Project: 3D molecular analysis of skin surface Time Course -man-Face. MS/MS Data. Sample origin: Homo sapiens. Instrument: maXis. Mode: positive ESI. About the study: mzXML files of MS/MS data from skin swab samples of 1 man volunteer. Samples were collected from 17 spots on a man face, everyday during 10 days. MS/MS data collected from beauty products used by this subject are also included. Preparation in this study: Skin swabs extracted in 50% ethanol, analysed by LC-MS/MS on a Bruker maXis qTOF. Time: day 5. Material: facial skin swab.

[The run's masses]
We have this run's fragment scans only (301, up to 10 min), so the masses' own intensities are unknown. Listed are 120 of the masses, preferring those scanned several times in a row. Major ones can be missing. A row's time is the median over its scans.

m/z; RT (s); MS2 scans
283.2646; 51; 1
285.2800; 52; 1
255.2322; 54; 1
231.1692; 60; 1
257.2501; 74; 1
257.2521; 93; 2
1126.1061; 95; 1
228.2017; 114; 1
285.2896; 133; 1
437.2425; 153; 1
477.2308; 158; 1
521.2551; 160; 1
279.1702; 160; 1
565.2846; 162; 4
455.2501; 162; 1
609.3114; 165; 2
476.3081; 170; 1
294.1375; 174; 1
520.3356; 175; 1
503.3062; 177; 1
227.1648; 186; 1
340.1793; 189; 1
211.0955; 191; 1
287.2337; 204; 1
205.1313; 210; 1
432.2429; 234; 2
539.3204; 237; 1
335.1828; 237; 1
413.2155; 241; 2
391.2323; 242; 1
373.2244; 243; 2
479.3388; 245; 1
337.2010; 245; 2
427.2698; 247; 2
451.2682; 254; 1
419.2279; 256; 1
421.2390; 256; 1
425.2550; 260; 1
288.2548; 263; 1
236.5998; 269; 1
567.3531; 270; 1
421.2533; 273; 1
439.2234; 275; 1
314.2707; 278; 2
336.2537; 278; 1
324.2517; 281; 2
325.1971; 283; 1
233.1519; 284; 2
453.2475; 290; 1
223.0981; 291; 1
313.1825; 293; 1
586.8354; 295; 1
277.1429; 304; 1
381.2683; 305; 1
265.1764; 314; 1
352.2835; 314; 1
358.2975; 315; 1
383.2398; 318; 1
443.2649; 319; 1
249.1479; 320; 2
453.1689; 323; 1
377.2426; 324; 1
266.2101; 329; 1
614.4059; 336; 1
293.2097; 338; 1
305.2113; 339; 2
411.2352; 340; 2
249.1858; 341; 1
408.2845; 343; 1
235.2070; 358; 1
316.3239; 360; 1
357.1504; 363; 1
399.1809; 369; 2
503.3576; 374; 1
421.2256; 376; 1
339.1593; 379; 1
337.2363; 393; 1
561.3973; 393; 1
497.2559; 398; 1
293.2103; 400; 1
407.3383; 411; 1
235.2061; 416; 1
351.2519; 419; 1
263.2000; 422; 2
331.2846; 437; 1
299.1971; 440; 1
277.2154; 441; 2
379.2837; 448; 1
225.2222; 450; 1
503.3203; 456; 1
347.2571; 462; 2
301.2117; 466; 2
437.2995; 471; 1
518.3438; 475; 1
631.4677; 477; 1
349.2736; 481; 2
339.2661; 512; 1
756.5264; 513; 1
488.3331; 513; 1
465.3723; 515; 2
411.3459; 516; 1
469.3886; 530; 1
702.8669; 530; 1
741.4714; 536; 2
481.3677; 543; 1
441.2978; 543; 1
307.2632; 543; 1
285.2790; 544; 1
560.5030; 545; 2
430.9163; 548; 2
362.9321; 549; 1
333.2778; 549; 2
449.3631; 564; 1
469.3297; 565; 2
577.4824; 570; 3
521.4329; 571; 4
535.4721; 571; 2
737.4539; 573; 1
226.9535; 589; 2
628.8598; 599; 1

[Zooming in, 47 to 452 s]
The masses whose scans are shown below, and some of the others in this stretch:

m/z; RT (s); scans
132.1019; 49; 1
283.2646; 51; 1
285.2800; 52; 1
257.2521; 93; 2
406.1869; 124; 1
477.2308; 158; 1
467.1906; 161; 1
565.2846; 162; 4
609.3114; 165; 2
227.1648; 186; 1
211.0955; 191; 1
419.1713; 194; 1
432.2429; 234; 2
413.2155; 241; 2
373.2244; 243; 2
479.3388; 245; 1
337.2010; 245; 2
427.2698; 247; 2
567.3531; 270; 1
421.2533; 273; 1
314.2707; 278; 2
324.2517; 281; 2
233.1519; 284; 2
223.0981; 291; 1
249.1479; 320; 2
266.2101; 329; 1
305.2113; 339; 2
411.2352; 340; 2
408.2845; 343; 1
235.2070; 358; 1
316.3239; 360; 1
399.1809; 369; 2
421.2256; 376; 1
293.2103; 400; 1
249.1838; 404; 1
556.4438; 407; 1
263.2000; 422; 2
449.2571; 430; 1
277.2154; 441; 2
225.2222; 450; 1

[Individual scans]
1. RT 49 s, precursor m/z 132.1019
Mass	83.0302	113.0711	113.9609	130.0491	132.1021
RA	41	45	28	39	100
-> The ion is C6H14NO2+. Much of the strong signal is not assigned to this ion.

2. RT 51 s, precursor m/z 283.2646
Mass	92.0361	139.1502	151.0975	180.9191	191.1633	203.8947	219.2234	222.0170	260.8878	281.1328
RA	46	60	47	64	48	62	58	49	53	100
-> Best ion formula, uncertain: C18H35O2+. A better scan would help confirm this. Much of the strong signal is not assigned to this ion.

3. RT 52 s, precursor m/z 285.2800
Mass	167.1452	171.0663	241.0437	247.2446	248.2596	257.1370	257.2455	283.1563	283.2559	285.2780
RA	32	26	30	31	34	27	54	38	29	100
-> Best ion formula, uncertain: C18H37O2+. A better scan would help confirm this. Much of the strong signal is not assigned to this ion.

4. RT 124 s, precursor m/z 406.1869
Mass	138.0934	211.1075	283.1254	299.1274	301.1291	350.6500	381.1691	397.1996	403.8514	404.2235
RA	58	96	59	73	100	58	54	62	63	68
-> Best ion formula, uncertain: C21H28NO7+. Much of the strong signal is not assigned to this ion.

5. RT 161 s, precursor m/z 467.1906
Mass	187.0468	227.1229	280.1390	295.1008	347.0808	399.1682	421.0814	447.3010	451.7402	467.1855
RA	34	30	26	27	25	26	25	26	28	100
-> Best ion formula, uncertain: C21H32NaO10+. This ion alone may not settle the call. Much of the strong signal is not assigned to this ion.

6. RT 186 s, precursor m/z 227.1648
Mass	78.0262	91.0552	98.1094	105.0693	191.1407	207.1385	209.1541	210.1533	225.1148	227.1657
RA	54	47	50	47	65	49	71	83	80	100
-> Best ion formula, uncertain: C13H23O3+. Much of the strong signal is not assigned to this ion.

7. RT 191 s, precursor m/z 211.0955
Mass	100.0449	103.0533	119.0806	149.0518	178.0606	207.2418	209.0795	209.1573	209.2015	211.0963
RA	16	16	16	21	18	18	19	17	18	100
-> Best ion formula, uncertain: C9H16NaO4+. This ion alone may not settle the call.

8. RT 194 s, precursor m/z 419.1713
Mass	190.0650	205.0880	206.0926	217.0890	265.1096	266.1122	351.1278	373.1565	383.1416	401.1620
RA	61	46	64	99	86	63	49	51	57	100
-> Tentatively syringaresinol, COc1cc(C2OCC3C(c4cc(OC)c(O)c(OC)c4)OCC23)cc(OC)c1O (C22H26O8, [M+H]+). Much of the strong signal is not assigned to this ion.

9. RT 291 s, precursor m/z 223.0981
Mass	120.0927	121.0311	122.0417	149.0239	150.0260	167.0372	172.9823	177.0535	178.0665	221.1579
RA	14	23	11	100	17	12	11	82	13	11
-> Tentatively Diethyl phthalate, CCOC(=O)c1ccccc1C(=O)OCC (C12H14O4, [M+H]+). A better scan would help confirm this. Estimated probability 0.52.
Possible structures for C12H14O4 [M+H]+ (probability): Diethyl phthalate, CCOC(=O)c1ccccc1C(=O)OCC (52%) | Monobutyl phthalate, CCCCOC(=O)c1ccccc1C(=O)O (7%) | something else (41%)
Assigned peaks: 177.0535 C10H9O3+ (C2H6O lost) | 149.0239 C8H5O3+ (C4H10O lost)

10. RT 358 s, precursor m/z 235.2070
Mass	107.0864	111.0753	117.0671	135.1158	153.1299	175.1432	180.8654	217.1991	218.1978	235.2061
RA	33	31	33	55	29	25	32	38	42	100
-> Best ion formula, uncertain: C16H27O+. A better scan would help confirm this. Much of the strong signal is not assigned to this ion.

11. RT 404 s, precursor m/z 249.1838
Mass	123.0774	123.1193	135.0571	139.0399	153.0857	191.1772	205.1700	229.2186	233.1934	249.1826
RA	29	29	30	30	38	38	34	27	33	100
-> Best ion formula, uncertain: C14H26NaO2+. This ion alone may not settle the call. Much of the strong signal is not assigned to this ion.

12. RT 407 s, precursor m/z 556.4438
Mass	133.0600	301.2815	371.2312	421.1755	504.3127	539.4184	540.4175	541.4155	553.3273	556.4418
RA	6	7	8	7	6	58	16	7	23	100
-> Best ion formula, uncertain: C28H62NO9+. This ion alone may not settle the call.

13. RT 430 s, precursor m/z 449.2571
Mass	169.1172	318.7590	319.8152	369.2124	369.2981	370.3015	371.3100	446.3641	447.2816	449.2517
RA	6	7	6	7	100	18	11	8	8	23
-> Likely 2-[2-(2-tetradecoxyethoxy)ethoxy]ethyl hydrogen sulfate, CCCCCCCCCCCCCCOCCOCCOCCOS(=O)(=O)O or a close isomer (C20H42O7S, [M+Na]+). Estimated probability 0.74. Class: Organic sulfuric acids and derivatives. A better scan would help confirm this.
Assigned peaks: 449.2517 C20H42NaO7S+ precursor | 369.2981 C20H42NaO4+ (SO3 lost)

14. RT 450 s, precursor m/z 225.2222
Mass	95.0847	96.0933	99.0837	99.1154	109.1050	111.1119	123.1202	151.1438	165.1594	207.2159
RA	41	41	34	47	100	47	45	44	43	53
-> Best ion formula, uncertain: C15H29O+. A better scan would help confirm this. Much of the strong signal is not assigned to this ion.

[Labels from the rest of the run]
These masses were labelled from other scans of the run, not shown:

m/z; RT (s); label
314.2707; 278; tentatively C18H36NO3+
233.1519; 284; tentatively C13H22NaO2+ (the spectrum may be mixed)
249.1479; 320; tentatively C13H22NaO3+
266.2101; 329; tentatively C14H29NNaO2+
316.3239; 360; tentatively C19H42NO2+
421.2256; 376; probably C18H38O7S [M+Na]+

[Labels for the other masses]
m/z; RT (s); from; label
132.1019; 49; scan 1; probably C6H14NO2+ (the spectrum may be mixed)
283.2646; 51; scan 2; tentatively C18H35O2+ (the spectrum may be mixed)
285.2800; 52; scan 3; tentatively C18H37O2+ (the spectrum may be mixed)
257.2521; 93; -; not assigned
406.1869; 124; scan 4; tentatively C21H28NO7+ (the spectrum may be mixed)
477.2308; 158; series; probably an ethoxylated polymer, in a series with steps of C2H4O
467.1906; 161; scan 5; tentatively C21H32NaO10+ (the spectrum may be mixed)
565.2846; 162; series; probably an ethoxylated polymer, in a series with steps of C2H4O
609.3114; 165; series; probably an ethoxylated polymer, in a series with steps of C2H4O
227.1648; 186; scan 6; tentatively C13H23O3+ (the spectrum may be mixed)
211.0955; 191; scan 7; tentatively C9H16NaO4+
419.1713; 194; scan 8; tentatively syringaresinol, C22H26O8 [M+H]+ (the spectrum may be mixed)
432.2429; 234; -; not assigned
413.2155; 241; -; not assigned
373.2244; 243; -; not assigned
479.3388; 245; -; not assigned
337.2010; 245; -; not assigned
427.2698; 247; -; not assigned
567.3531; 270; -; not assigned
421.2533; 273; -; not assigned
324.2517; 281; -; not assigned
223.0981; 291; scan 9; tentatively Diethyl phthalate, C12H14O4 [M+H]+, usually a lab contaminant
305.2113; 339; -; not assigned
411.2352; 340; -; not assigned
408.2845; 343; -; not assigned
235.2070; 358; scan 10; tentatively C16H27O+ (the spectrum may be mixed)
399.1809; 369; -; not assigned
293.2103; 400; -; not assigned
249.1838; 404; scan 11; tentatively C14H26NaO2+ (the spectrum may be mixed)
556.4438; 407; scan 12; tentatively C28H62NO9+
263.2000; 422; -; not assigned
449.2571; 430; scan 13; likely 2-[2-(2-tetradecoxyethoxy)ethoxy]ethyl hydrogen sulfate or an isomer, C20H42O7S [M+Na]+, usually a lab contaminant
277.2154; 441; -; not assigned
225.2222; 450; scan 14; tentatively C15H29O+ (the spectrum may be mixed)